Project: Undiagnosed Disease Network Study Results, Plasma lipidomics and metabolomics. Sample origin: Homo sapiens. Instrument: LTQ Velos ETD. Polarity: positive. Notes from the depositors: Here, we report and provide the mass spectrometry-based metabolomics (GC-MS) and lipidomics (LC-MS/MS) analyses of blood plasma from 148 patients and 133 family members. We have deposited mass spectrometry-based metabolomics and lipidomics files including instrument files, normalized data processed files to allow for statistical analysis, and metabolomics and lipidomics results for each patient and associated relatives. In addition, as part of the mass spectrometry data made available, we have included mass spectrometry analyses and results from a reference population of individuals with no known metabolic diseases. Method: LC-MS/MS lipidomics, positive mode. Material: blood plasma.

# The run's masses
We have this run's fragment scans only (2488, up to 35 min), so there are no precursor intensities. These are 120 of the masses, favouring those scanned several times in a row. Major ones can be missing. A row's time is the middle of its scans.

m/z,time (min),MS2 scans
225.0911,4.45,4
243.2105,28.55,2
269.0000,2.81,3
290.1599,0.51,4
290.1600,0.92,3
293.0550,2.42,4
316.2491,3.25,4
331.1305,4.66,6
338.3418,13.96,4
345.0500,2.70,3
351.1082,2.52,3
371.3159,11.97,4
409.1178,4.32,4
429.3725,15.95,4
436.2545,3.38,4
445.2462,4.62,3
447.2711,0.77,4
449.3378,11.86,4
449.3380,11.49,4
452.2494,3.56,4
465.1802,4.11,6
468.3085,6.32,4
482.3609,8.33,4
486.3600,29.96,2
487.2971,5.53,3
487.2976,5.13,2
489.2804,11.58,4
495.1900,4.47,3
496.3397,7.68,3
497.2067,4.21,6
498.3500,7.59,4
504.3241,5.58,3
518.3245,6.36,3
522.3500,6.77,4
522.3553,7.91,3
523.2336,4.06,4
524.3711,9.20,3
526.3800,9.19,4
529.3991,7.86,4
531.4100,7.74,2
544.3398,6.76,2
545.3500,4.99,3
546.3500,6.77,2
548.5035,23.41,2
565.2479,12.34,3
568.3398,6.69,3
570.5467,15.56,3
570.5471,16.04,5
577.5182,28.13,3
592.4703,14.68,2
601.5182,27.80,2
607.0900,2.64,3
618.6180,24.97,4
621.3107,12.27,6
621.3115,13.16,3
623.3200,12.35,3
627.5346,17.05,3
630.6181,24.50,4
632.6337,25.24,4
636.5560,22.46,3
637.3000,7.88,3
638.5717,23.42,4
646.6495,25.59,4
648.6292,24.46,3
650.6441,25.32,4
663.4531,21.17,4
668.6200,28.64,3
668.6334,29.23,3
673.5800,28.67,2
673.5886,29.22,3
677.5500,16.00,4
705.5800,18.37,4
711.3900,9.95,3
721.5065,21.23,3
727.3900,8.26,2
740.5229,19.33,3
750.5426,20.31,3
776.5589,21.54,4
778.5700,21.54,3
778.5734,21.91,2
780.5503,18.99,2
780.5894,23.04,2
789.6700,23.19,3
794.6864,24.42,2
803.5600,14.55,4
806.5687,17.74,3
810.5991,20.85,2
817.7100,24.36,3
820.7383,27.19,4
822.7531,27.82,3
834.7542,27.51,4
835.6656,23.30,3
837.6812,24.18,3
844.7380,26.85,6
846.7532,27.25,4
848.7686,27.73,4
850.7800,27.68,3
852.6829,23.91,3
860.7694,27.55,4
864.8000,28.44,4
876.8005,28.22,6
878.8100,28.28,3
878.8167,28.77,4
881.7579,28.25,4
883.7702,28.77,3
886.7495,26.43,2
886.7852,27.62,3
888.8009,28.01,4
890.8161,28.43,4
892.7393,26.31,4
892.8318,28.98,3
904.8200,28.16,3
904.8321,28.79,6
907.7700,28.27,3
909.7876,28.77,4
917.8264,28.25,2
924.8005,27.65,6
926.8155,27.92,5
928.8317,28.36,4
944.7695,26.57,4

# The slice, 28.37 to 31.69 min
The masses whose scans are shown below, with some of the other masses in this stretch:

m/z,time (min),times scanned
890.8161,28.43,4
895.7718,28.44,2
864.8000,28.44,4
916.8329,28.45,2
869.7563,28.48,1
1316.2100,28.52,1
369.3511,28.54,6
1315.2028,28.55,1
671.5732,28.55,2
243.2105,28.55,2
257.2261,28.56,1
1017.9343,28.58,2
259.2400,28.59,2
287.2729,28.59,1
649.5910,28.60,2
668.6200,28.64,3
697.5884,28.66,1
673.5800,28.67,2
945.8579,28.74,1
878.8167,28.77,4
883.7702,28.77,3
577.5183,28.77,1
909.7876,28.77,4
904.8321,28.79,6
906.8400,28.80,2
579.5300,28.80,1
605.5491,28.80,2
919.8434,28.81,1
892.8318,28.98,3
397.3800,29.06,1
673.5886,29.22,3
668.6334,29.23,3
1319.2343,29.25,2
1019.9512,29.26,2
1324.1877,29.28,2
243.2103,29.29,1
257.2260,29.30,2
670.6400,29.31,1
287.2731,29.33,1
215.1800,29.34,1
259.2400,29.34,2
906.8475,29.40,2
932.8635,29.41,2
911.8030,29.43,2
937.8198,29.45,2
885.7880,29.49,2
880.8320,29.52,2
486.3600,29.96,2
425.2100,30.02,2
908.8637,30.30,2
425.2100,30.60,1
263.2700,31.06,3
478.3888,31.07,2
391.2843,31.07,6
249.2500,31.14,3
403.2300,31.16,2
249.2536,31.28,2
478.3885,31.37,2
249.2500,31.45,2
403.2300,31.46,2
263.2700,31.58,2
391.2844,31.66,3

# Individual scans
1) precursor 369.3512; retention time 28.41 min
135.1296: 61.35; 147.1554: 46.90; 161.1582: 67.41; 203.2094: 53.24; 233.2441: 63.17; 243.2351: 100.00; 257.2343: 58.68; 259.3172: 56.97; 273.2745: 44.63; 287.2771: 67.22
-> The ion is C27H45+. A better scan would help confirm this. Much of the strong signal is not assigned to this ion.

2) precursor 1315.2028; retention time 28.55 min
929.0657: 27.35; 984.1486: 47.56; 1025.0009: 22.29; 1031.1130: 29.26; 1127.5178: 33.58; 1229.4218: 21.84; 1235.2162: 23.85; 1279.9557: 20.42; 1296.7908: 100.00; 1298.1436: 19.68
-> Ion formula probably C90H156NO4+. Another ion of the same compound would help confirm this.

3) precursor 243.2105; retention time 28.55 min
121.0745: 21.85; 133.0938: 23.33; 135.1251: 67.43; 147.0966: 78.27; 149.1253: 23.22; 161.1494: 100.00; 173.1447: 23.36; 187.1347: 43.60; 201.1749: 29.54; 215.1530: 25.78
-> The ion is C18H27+. A better scan would help confirm this. Much of the strong signal is not assigned to this ion.

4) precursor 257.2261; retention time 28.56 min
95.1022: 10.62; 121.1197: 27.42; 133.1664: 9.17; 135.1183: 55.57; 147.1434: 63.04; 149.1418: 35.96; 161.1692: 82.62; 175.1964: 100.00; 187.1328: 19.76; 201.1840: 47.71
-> The ion is C19H29+. A better scan would help confirm this. Much of the strong signal is not assigned to this ion.

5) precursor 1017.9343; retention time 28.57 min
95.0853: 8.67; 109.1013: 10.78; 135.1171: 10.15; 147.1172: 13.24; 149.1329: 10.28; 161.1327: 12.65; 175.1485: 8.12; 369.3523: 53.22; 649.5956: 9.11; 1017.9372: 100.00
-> Low-mass fragments fit 161.1327 C12H17+, 149.1329 C11H17+, 147.1172 C11H15+, 135.1171 C10H15+, 109.1013 C8H13+, 95.0853 C7H11+.

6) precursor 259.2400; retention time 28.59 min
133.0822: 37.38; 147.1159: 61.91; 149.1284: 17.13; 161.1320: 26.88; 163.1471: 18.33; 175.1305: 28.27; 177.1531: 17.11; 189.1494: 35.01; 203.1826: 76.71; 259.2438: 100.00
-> Low-mass fragments fit 161.1320 C12H17+.

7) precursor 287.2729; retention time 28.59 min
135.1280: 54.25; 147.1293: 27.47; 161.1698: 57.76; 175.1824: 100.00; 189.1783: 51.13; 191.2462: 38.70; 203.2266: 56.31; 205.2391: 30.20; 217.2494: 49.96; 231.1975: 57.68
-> The ion is C21H35+. A better scan would help confirm this. Much of the strong signal is not assigned to this ion.

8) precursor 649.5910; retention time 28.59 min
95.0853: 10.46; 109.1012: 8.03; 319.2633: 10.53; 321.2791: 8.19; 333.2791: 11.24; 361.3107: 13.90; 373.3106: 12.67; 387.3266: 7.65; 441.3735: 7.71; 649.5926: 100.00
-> Ion formula probably C45H77O2+. Estimated probability 0.77.
Peak formulas, by exact mass:
- 95.0853 C7H11+
- 109.1012 C8H13+
- 319.2633 C21H35O2+
- 321.2791 C21H37O2+
- 333.2791 C22H37O2+
- 361.3107 C24H41O2+
- 373.3106 C25H41O2+
- 387.3266 C26H43O2+
- 441.3735 C30H49O2+
- 649.5926 precursor

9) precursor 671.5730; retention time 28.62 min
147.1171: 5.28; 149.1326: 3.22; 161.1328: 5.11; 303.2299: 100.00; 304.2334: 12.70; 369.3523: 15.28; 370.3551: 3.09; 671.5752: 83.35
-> A weak lead: CE 18:2, C45H76O2, [M+Na]+. Estimated probability 0.58.
Peak formulas, by exact mass:
- 147.1171 C11H15+
- 161.1328 C12H17+
- 303.2299 C18H32NaO2+
- 369.3523 C27H45+
- 671.5752 precursor

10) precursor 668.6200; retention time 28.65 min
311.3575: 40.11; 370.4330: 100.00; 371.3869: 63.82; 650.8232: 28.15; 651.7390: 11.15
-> Ion formula probably C41H82NO5+. A better scan would help confirm this.

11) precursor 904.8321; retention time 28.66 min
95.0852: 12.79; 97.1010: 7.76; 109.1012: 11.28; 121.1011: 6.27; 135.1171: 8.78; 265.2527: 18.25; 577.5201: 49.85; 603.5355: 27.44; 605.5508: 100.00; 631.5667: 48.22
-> Lipid: TG 54:2 (C57H106O6, [M+NH4]+). Sum composition; the individual chains are not resolved.
Peak formulas, by exact mass:
- 95.0852 C7H11+
- 97.1010 C7H13+
- 109.1012 C8H13+
- 121.1011 C9H13+
- 135.1171 C10H15+
- 265.2527 C18H33O+
- 577.5201 C37H69O4+
- 603.5355 C39H71O4+
- 605.5508 C39H73O4+
- 631.5667 C41H75O4+

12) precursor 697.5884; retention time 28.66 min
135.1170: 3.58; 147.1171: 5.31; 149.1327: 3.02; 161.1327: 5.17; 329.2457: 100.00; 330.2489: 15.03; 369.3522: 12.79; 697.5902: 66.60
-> Ion C47H78NaO2+, likely [M+Na]+ of C47H78O2; structure open. Estimated probability 0.94. Likely class: Steroids and steroid derivatives.
Peak formulas, by exact mass:
- 147.1171 C11H15+
- 161.1327 C12H17+
- 329.2457 C20H34NaO2+
- 369.3522 C27H45+
- 697.5902 precursor

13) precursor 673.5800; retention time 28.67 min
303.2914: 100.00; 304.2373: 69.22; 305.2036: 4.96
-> The ion is C45H76NaO2+. The selected precursor is its M+2 isotope peak.

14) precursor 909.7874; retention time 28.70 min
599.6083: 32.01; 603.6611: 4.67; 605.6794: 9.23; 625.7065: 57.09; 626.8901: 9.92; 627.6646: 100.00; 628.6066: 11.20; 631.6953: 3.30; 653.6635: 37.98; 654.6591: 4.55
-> Comes out with scan 11, and the two masses fit one molecule, C57H106O6, as [M+NH4]+ there and [M+Na]+ here. That would make the ion C57H106NaO6+.

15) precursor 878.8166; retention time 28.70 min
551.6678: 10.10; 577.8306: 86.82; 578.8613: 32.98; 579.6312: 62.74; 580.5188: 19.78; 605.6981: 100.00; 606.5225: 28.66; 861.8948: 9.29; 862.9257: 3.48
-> Ion formula probably C55H108NO6+. Estimated probability 0.85.
Peak formulas, by exact mass:
- 605.6981 C43H89+
- 606.5225 C38H70O5+•

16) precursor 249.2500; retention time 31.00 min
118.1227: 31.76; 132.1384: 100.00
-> No annotation.

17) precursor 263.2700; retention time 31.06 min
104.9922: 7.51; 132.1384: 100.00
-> Ion formula probably C14H35N2O2+. Estimated probability 0.74.
Peak formulas, by exact mass:
- 132.1384 C7H18NO+

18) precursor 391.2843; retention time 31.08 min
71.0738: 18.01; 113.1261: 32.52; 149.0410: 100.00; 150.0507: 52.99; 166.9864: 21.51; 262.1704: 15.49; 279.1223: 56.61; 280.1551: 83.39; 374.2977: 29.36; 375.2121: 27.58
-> The ion is C24H39O4+. A better scan would help confirm this. Much of the strong signal is not assigned to this ion.

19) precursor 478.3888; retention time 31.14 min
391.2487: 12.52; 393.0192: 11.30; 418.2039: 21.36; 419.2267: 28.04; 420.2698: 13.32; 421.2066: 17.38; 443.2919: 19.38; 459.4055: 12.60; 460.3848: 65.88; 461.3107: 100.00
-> Ion formula probably C29H52NO4+.

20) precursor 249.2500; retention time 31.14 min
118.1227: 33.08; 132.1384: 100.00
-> No annotation.

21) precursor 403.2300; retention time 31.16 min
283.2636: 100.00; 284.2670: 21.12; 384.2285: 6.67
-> Ranked ion formulas (unconfirmed): C24H35O3S+, score 0.30.

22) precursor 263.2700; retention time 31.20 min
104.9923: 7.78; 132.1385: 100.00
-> Ion formula probably C14H35N2O2+. Estimated probability 0.74.
Peak formulas, by exact mass:
- 132.1385 C7H18NO+

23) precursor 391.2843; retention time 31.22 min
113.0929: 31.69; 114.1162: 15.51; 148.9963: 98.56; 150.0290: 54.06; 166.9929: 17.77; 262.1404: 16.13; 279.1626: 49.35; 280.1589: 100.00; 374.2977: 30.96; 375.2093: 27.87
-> Ion formula probably C24H39O4+. A better scan would help confirm this. Much of the strong signal is not assigned to this ion.

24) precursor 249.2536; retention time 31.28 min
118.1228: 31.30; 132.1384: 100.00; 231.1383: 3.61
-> Low-mass fragments fit 132.1384 C7H18NO+, 118.1228 C6H16NO+.

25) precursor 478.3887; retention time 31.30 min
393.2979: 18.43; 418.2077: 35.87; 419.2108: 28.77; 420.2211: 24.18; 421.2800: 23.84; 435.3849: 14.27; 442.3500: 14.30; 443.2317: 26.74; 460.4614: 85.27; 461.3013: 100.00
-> Ion formula probably C29H52NO4+.

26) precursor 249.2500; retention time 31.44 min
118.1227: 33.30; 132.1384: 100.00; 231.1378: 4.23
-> No confident match or formula.

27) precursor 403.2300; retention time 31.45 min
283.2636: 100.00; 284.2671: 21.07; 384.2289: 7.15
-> Ion formula probably C20H35O8+. A better scan would help confirm this. Estimated probability 0.71.

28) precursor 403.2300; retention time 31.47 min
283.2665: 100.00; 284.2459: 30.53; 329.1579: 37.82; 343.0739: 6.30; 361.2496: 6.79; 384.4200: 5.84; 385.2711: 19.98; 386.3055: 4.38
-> Ion formula probably C20H35O8+. A better scan would help confirm this.

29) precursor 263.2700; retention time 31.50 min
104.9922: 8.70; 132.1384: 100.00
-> Ion formula probably C14H35N2O2+. Estimated probability 0.74.
Peak formulas, by exact mass:
- 132.1384 C7H18NO+

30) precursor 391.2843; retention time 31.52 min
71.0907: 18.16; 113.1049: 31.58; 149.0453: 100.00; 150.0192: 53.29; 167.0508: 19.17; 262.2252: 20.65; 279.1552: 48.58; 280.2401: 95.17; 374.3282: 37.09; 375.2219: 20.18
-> The ion is C24H39O4+. A better scan would help confirm this. Much of the strong signal is not assigned to this ion.

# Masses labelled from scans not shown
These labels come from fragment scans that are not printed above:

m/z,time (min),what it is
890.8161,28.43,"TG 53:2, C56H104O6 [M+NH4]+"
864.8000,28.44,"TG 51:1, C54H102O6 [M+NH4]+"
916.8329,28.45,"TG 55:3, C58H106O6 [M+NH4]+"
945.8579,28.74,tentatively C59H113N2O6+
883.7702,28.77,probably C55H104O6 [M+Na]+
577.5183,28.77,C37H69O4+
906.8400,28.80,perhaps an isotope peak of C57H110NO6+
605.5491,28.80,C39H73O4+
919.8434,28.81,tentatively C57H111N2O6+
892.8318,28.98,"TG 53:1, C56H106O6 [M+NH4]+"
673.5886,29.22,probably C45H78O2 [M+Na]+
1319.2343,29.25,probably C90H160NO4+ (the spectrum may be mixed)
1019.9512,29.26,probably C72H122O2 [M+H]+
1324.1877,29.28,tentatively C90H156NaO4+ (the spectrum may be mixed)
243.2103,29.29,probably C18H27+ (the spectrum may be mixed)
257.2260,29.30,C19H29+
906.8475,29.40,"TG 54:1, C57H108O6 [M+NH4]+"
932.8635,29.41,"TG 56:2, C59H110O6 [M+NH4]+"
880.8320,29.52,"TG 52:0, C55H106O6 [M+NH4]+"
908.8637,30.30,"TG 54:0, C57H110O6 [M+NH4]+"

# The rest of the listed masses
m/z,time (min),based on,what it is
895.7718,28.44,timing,probably [M+Na]+ of the molecule that gives 890.8161 (TG 53:2)
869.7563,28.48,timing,probably [M+Na]+ of the molecule that gives 864.8000 (TG 51:1)
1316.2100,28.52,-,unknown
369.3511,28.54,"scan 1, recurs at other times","probably C27H45+ (the spectrum may be mixed) (perhaps background, or a peak's tail)"
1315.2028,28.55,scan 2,tentatively C90H156NO4+
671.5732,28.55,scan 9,"tentatively CE 18:2, C45H76O2 [M+Na]+"
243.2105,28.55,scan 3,probably C18H27+ (the spectrum may be mixed)
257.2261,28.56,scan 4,probably C19H29+ (the spectrum may be mixed)
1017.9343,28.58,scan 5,unknown
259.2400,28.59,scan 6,unknown
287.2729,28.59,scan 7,probably C21H35+ (the spectrum may be mixed)
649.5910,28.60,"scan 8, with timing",probably [M+H]+ of the molecule that gives 671.5732 (tentatively CE 18:2)
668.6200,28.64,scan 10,tentatively C41H82NO5+
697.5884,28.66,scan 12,probably C47H78O2 [M+Na]+
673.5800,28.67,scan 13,perhaps an isotope peak of C45H76NaO2+
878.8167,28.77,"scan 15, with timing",probably [M+NH4]+ of the molecule that gives 883.7702 (C55H104O6)
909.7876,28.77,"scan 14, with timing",probably [M+Na]+ of the molecule that gives 904.8321 (TG 54:2)
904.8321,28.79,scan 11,"TG 54:2, C57H106O6 [M+NH4]+"
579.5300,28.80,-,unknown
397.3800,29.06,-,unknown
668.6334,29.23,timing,probably [M+NH4]+ of the molecule that gives 673.5886 (C45H78O2)
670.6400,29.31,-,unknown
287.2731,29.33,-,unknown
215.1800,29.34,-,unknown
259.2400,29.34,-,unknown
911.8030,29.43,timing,probably [M+Na]+ of the molecule that gives 906.8475 (TG 54:1)
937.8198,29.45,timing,probably [M+Na]+ of the molecule that gives 932.8635 (TG 56:2)
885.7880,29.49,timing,probably [M+Na]+ of the molecule that gives 880.8320 (TG 52:0)
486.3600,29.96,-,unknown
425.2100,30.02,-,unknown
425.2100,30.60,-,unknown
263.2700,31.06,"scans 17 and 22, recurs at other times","tentatively C14H35N2O2+ (perhaps background, or a peak's tail)"
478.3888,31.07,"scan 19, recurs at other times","tentatively C29H52NO4+ (perhaps background, or a peak's tail)"
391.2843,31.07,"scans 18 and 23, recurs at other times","probably C24H39O4+ (the spectrum may be mixed) (perhaps background, or a peak's tail)"
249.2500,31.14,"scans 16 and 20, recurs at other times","unknown (perhaps background, or a peak's tail)"
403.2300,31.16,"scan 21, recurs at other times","unknown (perhaps background, or a peak's tail)"
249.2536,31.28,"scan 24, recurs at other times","unknown (perhaps background, or a peak's tail)"
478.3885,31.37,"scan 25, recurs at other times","tentatively C29H52NO4+ (perhaps background, or a peak's tail)"
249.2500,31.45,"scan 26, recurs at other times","unknown (perhaps background, or a peak's tail)"
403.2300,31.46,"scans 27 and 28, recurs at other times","tentatively C20H35O8+ (perhaps background, or a peak's tail)"
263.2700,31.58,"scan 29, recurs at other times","tentatively C14H35N2O2+ (perhaps background, or a peak's tail)"
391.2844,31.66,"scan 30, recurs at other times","probably C24H39O4+ (the spectrum may be mixed) (perhaps background, or a peak's tail)"

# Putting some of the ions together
- At 28.43 min, 2 masses probably come from one molecule, TG 53:2 (C56H104O6): 890.8161 [M+NH4]+ and 895.7718 [M+Na]+.
- At 28.44 min, 2 masses probably come from one molecule, TG 51:1 (C54H102O6): 864.8000 [M+NH4]+ and 869.7563 [M+Na]+.
- At 28.55 min, 2 masses probably come from one molecule, tentatively CE 18:2 (C45H76O2): 671.5732 [M+Na]+ and 649.5910 [M+H]+.
- At 28.77 min, 2 masses probably come from one molecule, C55H104O6: 883.7702 [M+Na]+ and 878.8167 [M+NH4]+.
- At 28.79 min, 2 masses probably come from one molecule, TG 54:2 (C57H106O6): 904.8321 [M+NH4]+ and 909.7876 [M+Na]+.
- At 29.22 min, 2 masses probably come from one molecule, C45H78O2: 673.5886 [M+Na]+ and 668.6334 [M+NH4]+.
- At 29.40 min, 2 masses probably come from one molecule, TG 54:1 (C57H108O6): 906.8475 [M+NH4]+ and 911.8030 [M+Na]+.
- At 29.41 min, 2 masses probably come from one molecule, TG 56:2 (C59H110O6): 932.8635 [M+NH4]+ and 937.8198 [M+Na]+.
- At 29.52 min, 2 masses probably come from one molecule, TG 52:0 (C55H106O6): 880.8320 [M+NH4]+ and 885.7880 [M+Na]+.